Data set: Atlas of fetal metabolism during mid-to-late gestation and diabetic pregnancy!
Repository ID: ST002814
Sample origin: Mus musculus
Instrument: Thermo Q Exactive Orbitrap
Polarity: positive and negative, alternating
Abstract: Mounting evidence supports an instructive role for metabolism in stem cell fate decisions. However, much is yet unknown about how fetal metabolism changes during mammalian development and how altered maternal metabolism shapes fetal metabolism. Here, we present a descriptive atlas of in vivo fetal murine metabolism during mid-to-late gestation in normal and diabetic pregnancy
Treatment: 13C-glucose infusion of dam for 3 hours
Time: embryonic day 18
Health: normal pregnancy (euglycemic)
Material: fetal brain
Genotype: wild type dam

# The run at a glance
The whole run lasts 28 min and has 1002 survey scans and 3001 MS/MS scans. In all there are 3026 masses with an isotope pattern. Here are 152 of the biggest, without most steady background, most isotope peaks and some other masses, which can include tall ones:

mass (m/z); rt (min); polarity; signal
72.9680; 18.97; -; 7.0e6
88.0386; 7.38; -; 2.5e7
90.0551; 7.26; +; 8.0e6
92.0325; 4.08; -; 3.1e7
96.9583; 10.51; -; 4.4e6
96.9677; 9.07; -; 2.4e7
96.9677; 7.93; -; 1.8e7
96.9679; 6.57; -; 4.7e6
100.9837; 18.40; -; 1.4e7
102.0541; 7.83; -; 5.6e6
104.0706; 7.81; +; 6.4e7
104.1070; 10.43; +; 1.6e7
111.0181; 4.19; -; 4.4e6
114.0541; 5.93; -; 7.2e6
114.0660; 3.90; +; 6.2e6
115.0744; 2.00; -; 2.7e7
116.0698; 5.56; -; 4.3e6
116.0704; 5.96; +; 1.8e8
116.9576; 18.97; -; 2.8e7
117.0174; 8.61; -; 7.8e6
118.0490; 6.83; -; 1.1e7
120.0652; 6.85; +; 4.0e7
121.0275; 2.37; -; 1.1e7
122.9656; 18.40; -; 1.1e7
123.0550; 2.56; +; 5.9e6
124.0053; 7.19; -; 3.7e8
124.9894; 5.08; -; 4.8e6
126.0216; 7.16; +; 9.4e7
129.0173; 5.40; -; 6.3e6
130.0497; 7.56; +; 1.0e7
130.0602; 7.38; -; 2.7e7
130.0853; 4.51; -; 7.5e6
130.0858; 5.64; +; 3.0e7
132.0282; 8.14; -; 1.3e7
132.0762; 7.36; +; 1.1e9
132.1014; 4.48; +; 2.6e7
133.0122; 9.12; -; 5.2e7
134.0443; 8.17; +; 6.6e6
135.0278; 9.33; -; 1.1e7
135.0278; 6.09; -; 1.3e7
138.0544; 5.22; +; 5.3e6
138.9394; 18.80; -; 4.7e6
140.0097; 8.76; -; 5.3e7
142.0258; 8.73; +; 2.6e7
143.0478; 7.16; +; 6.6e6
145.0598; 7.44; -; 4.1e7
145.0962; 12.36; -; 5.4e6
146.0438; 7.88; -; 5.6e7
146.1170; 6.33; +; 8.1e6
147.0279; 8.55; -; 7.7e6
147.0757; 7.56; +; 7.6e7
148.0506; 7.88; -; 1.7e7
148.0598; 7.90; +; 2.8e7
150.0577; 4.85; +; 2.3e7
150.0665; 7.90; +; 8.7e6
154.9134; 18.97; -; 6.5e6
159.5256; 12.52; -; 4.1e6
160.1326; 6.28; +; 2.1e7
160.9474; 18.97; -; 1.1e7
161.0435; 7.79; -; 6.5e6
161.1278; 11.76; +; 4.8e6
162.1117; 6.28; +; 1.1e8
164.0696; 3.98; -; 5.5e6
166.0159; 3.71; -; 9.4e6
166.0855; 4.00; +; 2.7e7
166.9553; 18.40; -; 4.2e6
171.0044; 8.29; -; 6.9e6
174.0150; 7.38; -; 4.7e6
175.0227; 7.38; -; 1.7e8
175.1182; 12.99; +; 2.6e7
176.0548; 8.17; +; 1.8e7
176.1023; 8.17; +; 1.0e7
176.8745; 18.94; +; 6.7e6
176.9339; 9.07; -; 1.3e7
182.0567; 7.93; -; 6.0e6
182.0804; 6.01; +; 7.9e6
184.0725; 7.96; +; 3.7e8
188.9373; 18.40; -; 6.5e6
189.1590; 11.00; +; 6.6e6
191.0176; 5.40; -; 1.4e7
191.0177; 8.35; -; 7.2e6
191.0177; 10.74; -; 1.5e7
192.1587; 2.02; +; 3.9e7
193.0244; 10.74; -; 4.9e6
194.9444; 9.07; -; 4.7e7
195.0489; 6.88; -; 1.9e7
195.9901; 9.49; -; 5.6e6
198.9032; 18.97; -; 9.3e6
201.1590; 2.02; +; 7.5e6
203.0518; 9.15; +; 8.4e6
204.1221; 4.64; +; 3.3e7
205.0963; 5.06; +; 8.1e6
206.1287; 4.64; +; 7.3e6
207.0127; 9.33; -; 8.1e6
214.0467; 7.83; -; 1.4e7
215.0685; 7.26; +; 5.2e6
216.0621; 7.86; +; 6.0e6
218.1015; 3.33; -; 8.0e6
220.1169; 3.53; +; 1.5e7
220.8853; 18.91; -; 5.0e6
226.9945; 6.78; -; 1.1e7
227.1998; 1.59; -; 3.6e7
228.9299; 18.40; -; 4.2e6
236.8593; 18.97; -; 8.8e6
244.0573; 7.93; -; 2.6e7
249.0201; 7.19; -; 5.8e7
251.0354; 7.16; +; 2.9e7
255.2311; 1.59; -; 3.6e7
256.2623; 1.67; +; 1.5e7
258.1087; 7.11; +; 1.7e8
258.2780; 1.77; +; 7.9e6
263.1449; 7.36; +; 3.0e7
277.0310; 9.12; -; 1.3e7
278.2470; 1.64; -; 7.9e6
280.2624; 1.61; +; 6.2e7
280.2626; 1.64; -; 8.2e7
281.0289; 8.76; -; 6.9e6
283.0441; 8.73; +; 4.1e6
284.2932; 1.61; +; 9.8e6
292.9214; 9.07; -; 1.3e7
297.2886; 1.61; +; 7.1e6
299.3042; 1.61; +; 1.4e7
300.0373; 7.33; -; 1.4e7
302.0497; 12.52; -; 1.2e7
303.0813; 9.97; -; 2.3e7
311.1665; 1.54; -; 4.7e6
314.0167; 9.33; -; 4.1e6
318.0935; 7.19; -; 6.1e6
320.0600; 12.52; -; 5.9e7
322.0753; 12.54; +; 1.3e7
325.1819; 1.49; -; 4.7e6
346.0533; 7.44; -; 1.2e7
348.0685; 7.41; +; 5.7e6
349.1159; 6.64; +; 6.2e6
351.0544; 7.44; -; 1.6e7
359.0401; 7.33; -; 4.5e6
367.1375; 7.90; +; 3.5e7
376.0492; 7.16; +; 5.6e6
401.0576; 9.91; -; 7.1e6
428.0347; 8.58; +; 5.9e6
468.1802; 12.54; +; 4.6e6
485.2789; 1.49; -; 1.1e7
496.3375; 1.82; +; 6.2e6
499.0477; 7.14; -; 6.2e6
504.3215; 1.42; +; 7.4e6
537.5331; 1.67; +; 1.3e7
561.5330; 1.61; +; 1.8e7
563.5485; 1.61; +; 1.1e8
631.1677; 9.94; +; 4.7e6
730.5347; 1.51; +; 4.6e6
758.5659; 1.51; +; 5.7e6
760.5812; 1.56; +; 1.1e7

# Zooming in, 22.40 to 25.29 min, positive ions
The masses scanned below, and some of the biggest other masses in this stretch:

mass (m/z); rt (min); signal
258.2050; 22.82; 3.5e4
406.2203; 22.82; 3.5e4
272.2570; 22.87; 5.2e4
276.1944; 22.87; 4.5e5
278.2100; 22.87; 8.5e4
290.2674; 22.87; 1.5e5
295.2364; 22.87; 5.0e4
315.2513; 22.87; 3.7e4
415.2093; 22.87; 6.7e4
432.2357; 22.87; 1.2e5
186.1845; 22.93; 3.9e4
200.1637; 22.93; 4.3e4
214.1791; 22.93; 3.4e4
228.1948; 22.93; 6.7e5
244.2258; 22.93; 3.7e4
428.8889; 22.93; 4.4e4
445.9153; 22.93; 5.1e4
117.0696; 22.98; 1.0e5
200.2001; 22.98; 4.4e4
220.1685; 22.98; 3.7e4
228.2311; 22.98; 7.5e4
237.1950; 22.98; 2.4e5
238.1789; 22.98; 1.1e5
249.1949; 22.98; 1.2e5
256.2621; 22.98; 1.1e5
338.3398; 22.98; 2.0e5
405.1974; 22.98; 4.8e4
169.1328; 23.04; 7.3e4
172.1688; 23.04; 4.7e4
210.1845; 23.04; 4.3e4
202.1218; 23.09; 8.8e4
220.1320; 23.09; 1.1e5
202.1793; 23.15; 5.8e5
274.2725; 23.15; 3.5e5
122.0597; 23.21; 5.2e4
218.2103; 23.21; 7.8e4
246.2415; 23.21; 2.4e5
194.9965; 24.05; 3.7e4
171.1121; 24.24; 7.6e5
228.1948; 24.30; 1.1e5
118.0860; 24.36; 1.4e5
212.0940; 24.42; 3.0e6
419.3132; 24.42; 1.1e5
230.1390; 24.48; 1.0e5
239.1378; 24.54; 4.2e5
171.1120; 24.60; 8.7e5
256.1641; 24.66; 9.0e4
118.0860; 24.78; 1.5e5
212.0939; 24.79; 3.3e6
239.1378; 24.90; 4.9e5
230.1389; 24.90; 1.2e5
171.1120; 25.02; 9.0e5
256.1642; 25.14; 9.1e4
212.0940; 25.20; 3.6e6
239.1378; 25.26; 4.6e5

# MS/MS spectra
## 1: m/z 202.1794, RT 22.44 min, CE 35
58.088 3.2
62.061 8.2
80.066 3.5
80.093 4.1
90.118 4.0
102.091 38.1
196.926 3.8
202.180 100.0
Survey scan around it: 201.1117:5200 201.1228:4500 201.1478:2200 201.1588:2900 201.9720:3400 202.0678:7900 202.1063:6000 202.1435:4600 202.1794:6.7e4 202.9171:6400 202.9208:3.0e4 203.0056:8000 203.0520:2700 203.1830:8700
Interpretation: Likely 4-Hydroxy-1-(2-hydroxyethyl)-2,2,6,6-tetramethylpiperidine, CC1(C)CC(O)CC(C)(C)N1CCO (C11H23NO2, [M+H]+).
Fragment ions: 62.061: C2H8NO+ | 102.091: C5H12NO+ | 202.180: precursor
Possible structures for C11H23NO2 [M+H]+ (probability): 4-Hydroxy-1-(2-hydroxyethyl)-2,2,6,6-tetramethylpiperidine, CC1(C)CC(O)CC(C)(C)N1CCO 0.75 | not listed 0.25

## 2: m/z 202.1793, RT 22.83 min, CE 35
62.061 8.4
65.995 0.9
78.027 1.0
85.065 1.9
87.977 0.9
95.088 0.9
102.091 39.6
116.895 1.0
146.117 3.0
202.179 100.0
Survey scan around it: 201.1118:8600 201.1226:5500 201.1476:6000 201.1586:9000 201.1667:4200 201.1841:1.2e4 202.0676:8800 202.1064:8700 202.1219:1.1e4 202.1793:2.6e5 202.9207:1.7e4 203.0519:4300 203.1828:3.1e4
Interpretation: Likely 4-Hydroxy-1-(2-hydroxyethyl)-2,2,6,6-tetramethylpiperidine, CC1(C)CC(O)CC(C)(C)N1CCO (C11H23NO2, [M+H]+). Likely class: Piperidines.
Fragment ions: 62.061: C2H8NO+ | 85.065: C5H9O+ | 102.091: C5H12NO+ | 146.117: C7H16NO2+ loss of C4H8 | 202.179: precursor
Possible structures for C11H23NO2 [M+H]+ (probability): 4-Hydroxy-1-(2-hydroxyethyl)-2,2,6,6-tetramethylpiperidine, CC1(C)CC(O)CC(C)(C)N1CCO 0.78 | 1-(2-hydroxyethyl)-2,2,5,6-tetramethylpiperidin-4-ol, CC1C(O)CC(C)(C)N(CCO)C1C 0.04 | 1-(2-hydroxyethyl)-2,2,5,5-tetramethylpiperidin-4-ol, CC1(C)CN(CCO)C(C)(C)CC1O 0.04 | not listed 0.14

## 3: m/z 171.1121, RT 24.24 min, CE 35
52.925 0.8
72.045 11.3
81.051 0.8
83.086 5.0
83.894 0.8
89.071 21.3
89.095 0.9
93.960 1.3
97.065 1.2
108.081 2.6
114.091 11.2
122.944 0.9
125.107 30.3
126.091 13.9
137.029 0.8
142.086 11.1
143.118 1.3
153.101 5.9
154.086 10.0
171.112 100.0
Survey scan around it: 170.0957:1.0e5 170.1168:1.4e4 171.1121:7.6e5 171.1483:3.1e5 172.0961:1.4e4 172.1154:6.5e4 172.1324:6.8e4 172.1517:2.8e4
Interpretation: The ion is C8H15N2O2+.
Fragment ions: 72.045: C3H6NO+ loss of C5H9NO | 83.086: C6H11+ loss of C2H4N2O2 | 89.071: C3H9N2O+ loss of C5H6O | 108.081: C7H10N+ loss of CH5NO2 | 114.091: C6H12NO+ loss of C2H3NO | 125.107: C7H13N2+ loss of CH2O2 | 126.091: C7H12NO+ loss of CH3NO | 142.086: C7H12NO2+ loss of CH3N | 143.118: C7H15N2O+ loss of CO | 153.101: C8H13N2O+ loss of H2O | 154.086: C8H12NO2+ loss of NH3 | 171.112: precursor
Possible structures for C8H14N2O2 [M+H]+ (probability): 1,5-diazecane-2,6-dione, O=C1CCCCNC(=O)CCN1 0.10 | not listed 0.90

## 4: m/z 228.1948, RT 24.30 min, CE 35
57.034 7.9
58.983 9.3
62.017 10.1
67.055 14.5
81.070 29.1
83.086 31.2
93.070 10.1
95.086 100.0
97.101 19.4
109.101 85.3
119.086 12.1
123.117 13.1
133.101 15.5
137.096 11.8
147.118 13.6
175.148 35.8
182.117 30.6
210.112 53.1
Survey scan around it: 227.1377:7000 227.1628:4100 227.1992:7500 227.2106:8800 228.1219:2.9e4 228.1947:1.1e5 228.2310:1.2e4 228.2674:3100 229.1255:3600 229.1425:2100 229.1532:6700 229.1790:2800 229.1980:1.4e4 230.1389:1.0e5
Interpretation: The ion is C13H26NO2+.
Fragment ions: 57.034: C3H5O+ | 67.055: C5H7+ | 81.070: C6H9+ | 83.086: C6H11+ | 93.070: C7H9+ | 95.086: C7H11+ | 97.101: C7H13+ | 109.101: C8H13+ | 119.086: C9H11+ | 123.117: C9H15+ | 133.101: C10H13+ | 147.118: C11H15+ | 175.148: C13H19+ loss of 2 H2O + NH3

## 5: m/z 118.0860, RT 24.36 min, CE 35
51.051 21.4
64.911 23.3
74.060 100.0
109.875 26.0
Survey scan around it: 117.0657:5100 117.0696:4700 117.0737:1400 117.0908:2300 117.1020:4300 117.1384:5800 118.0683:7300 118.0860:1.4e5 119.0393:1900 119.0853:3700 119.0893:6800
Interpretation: The ion is C5H12NO2+.
Fragment ions: 74.060: C3H8NO+ loss of C2H4O

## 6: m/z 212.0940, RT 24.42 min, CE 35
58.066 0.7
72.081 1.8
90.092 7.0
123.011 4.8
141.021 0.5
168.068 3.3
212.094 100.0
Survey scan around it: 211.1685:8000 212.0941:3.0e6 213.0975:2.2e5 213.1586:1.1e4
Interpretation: The ion is C7H18NO4S+. Likely class: Organic sulfonic acids and derivatives.
Fragment ions: 58.066: C3H8N+ | 72.081: C4H10N+ | 90.092: C4H12NO+ | 123.011: C3H7O3S+ loss of C4H11NO | 141.021: C3H9O4S+ loss of C4H9N | 168.068: C5H14NO3S+ loss of C2H4O | 212.094: precursor

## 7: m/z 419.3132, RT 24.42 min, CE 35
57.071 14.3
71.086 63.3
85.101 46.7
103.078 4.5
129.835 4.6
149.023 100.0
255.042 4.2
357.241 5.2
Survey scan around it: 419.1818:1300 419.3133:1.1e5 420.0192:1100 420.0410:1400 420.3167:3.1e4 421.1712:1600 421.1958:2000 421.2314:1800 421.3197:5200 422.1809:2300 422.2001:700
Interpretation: The ion is best explained as C26H43O4+.
Fragment ions: 57.071: C4H9+ | 71.086: C5H11+ | 85.101: C6H13+ | 149.023: C8H5O3+ | 357.241: C23H33O3+

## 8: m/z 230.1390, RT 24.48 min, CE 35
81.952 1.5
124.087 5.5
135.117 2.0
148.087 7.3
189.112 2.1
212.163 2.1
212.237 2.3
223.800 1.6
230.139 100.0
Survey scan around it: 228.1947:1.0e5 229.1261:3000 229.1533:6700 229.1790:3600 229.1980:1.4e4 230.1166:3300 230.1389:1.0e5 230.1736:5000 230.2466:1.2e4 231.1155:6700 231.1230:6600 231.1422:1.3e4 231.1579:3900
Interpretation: The ion is C12H16N5+.
Fragment ions: 124.087: C6H10N3+ | 148.087: C8H10N3+ loss of C4H6N2 | 189.112: C10H13N4+ loss of C2H3N | 230.139: precursor

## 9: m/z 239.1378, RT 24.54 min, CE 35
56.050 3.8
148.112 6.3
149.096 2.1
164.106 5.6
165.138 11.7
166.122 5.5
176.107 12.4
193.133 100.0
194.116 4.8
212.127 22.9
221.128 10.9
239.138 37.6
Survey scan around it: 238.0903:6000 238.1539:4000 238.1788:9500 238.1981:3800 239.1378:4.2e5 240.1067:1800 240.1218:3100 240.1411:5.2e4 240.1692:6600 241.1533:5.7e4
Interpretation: The ion is C12H19N2O3+. Likely class: Carboxylic acids and derivatives.
Fragment ions: 148.112: C10H14N+ loss of C2H5NO3 | 164.106: C10H14NO+ loss of C2H5NO2 | 165.138: C10H17N2+ loss of C2H2O3 | 166.122: C10H16NO+ loss of C2H3NO2 | 176.107: C11H14NO+ loss of CH5NO2 | 193.133: C11H17N2O+ loss of CH2O2 | 194.116: C11H16NO2+ loss of CH3NO | 212.127: C11H18NO3+ loss of HCN | 221.128: C12H17N2O2+ loss of H2O | 239.138: precursor
Possible structures for C12H18N2O3 [M+H]+ (probability): O=C(O)C1C2CNCC(C2)C2CCCC(=O)N21 0.04 | 2-amino-6-(2-formyl-5-methylpyrrol-1-yl)hexanoic acid, Cc1ccc(C=O)n1CCCCC(N)C(=O)O (in silico) 0.04 | O=C(O)C1CC2(CN1)CC1(CCCC1)NC2=O 0.03 | not listed 0.89

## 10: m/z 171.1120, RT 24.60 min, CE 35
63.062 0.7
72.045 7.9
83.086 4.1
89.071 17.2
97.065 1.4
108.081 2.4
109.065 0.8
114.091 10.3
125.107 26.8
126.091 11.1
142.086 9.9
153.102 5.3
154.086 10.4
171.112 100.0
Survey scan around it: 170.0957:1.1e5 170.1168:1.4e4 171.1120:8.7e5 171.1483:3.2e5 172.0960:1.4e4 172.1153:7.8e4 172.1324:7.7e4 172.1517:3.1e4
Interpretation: The ion is C8H15N2O2+.
Fragment ions: 72.045: C3H6NO+ loss of C5H9NO | 83.086: C6H11+ loss of C2H4N2O2 | 89.071: C3H9N2O+ loss of C5H6O | 97.065: C6H9O+ loss of C2H6N2O | 108.081: C7H10N+ loss of CH5NO2 | 114.091: C6H12NO+ loss of C2H3NO | 125.107: C7H13N2+ loss of CH2O2 | 126.091: C7H12NO+ loss of CH3NO | 142.086: C7H12NO2+ loss of CH3N | 153.102: C8H13N2O+ loss of H2O | 154.086: C8H12NO2+ loss of NH3 | 171.112: precursor
Possible structures for C8H14N2O2 [M+H]+ (probability): 1,5-diazecane-2,6-dione, O=C1CCCCNC(=O)CCN1 0.10 | not listed 0.90

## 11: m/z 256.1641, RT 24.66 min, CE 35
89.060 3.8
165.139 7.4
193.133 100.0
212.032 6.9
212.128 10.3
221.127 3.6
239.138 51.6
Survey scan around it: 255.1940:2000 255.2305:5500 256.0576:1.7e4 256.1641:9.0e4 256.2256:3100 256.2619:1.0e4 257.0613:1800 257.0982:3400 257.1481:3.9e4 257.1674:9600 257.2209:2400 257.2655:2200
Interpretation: Ion C12H22N3O3+, likely [M+NH4]+ of C12H18N2O3; structure open.
Fragment ions: 165.139: C10H17N2+ loss of C2H5NO3 | 193.133: C11H17N2O+ loss of CH5NO2 | 212.128: C11H18NO3+ loss of CH4N2 | 239.138: C12H19N2O3+ loss of NH3

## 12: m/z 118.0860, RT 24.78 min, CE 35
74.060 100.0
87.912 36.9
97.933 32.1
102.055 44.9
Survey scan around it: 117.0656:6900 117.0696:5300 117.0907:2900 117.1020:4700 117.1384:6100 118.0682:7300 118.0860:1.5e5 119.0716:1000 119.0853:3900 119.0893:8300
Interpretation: The ion is C5H12NO2+.
Fragment ions: 74.060: C3H8NO+ loss of C2H4O | 102.055: C4H8NO2+ loss of CH4

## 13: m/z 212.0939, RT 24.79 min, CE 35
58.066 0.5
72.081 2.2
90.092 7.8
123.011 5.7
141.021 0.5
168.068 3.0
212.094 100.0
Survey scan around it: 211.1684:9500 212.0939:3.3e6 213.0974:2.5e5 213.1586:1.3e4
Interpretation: The ion is C7H18NO4S+. Likely class: Organic sulfonic acids and derivatives.
Fragment ions: 58.066: C3H8N+ | 72.081: C4H10N+ | 90.092: C4H12NO+ | 123.011: C3H7O3S+ loss of C4H11NO | 141.021: C3H9O4S+ loss of C4H9N | 168.068: C5H14NO3S+ loss of C2H4O | 212.094: precursor

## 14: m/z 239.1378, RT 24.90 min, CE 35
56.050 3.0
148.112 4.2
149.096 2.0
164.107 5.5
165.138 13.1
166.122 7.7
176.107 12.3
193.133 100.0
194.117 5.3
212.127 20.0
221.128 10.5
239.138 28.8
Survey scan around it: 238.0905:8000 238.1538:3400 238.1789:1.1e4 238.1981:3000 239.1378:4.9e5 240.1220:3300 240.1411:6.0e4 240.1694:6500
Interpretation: The ion is C12H19N2O3+. Likely class: Carboxylic acids and derivatives.
Fragment ions: 148.112: C10H14N+ loss of C2H5NO3 | 164.107: C10H14NO+ loss of C2H5NO2 | 165.138: C10H17N2+ loss of C2H2O3 | 166.122: C10H16NO+ loss of C2H3NO2 | 176.107: C11H14NO+ loss of CH5NO2 | 193.133: C11H17N2O+ loss of CH2O2 | 194.117: C11H16NO2+ loss of CH3NO | 212.127: C11H18NO3+ loss of HCN | 221.128: C12H17N2O2+ loss of H2O | 239.138: precursor
Possible structures for C12H18N2O3 [M+H]+ (probability): O=C(O)C1C2CNCC(C2)C2CCCC(=O)N21 0.04 | 2-amino-6-(2-formyl-5-methylpyrrol-1-yl)hexanoic acid, Cc1ccc(C=O)n1CCCCC(N)C(=O)O (in silico) 0.04 | O=C(O)C1CC2(CN1)CC1(CCCC1)NC2=O 0.03 | not listed 0.89

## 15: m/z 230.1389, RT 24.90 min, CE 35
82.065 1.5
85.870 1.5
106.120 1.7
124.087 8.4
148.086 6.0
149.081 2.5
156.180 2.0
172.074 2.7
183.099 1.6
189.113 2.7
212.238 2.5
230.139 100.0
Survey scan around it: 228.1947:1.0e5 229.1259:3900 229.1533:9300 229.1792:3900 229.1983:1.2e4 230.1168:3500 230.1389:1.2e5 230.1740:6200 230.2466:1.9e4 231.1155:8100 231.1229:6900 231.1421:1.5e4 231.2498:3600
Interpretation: The ion is C12H16N5+. Likely class: Diazines.
Fragment ions: 82.065: C5H8N+ | 124.087: C6H10N3+ | 148.086: C8H10N3+ loss of C4H6N2 | 149.081: C7H9N4+ loss of C5H7N | 172.074: C9H8N4+• | 189.113: C10H13N4+ loss of C2H3N | 230.139: precursor

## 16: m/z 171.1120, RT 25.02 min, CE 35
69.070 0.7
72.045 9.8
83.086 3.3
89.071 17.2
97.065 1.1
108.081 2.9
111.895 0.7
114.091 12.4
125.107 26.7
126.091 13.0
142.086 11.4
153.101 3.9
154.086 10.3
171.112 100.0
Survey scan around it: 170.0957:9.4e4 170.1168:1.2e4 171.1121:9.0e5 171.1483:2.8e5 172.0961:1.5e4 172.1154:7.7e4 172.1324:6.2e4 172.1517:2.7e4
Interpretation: The ion is C8H15N2O2+.
Fragment ions: 72.045: C3H6NO+ loss of C5H9NO | 83.086: C6H11+ loss of C2H4N2O2 | 89.071: C3H9N2O+ loss of C5H6O | 97.065: C6H9O+ loss of C2H6N2O | 108.081: C7H10N+ loss of CH5NO2 | 114.091: C6H12NO+ loss of C2H3NO | 125.107: C7H13N2+ loss of CH2O2 | 126.091: C7H12NO+ loss of CH3NO | 142.086: C7H12NO2+ loss of CH3N | 153.101: C8H13N2O+ loss of H2O | 154.086: C8H12NO2+ loss of NH3 | 171.112: precursor
Possible structures for C8H14N2O2 [M+H]+ (probability): 1,5-diazecane-2,6-dione, O=C1CCCCNC(=O)CCN1 0.10 | not listed 0.90

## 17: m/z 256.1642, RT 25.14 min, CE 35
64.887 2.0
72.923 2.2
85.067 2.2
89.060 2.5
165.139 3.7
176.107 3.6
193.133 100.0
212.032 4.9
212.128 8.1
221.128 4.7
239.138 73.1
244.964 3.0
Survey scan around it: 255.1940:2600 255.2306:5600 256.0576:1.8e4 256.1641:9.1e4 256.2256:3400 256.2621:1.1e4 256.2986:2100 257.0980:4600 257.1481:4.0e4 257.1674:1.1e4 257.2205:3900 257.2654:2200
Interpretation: Ion C12H22N3O3+, likely [M+NH4]+ of C12H18N2O3; structure open.
Fragment ions: 193.133: C11H17N2O+ loss of CH5NO2 | 212.128: C11H18NO3+ loss of CH4N2 | 221.128: C12H17N2O2+ loss of H2O + NH3 | 239.138: C12H19N2O3+ loss of NH3

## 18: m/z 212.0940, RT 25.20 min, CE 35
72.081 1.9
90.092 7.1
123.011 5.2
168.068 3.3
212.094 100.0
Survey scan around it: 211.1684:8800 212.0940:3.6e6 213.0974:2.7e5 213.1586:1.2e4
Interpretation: The ion is C7H18NO4S+. Likely class: Organic sulfonic acids and derivatives.
Fragment ions: 72.081: C4H10N+ | 90.092: C4H12NO+ | 123.011: C3H7O3S+ loss of C4H11NO | 168.068: C5H14NO3S+ loss of C2H4O | 212.094: precursor

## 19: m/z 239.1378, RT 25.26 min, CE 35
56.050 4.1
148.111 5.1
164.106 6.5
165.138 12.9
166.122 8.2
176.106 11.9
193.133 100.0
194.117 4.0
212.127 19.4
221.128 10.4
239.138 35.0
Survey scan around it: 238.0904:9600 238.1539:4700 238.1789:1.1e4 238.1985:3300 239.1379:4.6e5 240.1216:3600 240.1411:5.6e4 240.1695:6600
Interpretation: The ion is C12H19N2O3+. Likely class: Carboxylic acids and derivatives.
Fragment ions: 56.050: C3H6N+ | 148.111: C10H14N+ loss of C2H5NO3 | 164.106: C10H14NO+ loss of C2H5NO2 | 165.138: C10H17N2+ loss of C2H2O3 | 166.122: C10H16NO+ loss of C2H3NO2 | 176.106: C11H14NO+ loss of CH5NO2 | 193.133: C11H17N2O+ loss of CH2O2 | 212.127: C11H18NO3+ loss of HCN | 221.128: C12H17N2O2+ loss of H2O | 239.138: precursor
Possible structures for C12H18N2O3 [M+H]+ (probability): O=C(O)C1C2CNCC(C2)C2CCCC(=O)N21 0.04 | 2-amino-6-(2-formyl-5-methylpyrrol-1-yl)hexanoic acid, Cc1ccc(C=O)n1CCCCC(N)C(=O)O (in silico) 0.04 | O=C(O)C1CC2(CN1)CC1(CCCC1)NC2=O 0.03 | not listed 0.89

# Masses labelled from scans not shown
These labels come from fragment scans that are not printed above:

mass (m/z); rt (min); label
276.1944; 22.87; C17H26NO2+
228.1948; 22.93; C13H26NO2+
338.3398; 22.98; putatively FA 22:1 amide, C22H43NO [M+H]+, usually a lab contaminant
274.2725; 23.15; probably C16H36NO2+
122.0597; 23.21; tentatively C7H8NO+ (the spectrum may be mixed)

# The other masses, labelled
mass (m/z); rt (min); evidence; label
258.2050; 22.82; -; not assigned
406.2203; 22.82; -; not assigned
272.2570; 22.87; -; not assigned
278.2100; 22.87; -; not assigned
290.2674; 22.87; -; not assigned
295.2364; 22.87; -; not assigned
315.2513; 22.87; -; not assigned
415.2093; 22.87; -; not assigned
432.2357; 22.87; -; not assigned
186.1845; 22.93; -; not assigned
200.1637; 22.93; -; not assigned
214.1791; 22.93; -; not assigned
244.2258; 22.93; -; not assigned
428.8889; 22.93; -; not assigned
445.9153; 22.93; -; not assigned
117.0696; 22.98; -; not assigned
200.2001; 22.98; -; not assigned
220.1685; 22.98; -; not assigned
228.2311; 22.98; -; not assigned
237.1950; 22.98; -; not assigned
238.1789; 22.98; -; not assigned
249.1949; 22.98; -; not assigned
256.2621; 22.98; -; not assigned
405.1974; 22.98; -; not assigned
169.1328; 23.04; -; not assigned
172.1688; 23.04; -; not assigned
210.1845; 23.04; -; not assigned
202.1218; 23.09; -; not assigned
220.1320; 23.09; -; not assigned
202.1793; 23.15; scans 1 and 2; likely 4-Hydroxy-1-(2-hydroxyethyl)-2,2,6,6-tetramethylpiperidine, C11H23NO2 [M+H]+, usually a lab contaminant
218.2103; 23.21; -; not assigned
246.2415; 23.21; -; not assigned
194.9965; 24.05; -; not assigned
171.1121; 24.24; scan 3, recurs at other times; C8H15N2O2+ (perhaps background, or a peak's tail)
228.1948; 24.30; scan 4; C13H26NO2+
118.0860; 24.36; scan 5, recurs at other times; C5H12NO2+ (perhaps background, or a peak's tail)
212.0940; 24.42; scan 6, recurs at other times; C7H18NO4S+ (perhaps background, or a peak's tail)
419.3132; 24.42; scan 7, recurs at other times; C26H43O4+ (perhaps background, or a peak's tail)
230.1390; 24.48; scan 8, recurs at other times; C12H16N5+ (perhaps background, or a peak's tail)
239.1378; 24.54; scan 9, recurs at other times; C12H19N2O3+ (perhaps background, or a peak's tail)
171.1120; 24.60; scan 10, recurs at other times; C8H15N2O2+ (perhaps background, or a peak's tail)
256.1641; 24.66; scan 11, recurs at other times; probably C12H18N2O3 [M+NH4]+ (perhaps background, or a peak's tail)
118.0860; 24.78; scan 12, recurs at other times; C5H12NO2+ (perhaps background, or a peak's tail)
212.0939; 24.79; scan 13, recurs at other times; C7H18NO4S+ (perhaps background, or a peak's tail)
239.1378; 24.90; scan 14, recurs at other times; C12H19N2O3+ (perhaps background, or a peak's tail)
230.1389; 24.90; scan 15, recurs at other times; C12H16N5+ (perhaps background, or a peak's tail)
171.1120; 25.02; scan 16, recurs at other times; C8H15N2O2+ (perhaps background, or a peak's tail)
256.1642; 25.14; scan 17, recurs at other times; probably C12H18N2O3 [M+NH4]+ (perhaps background, or a peak's tail)
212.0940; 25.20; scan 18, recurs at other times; C7H18NO4S+ (perhaps background, or a peak's tail)
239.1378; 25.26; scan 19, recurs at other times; C12H19N2O3+ (perhaps background, or a peak's tail)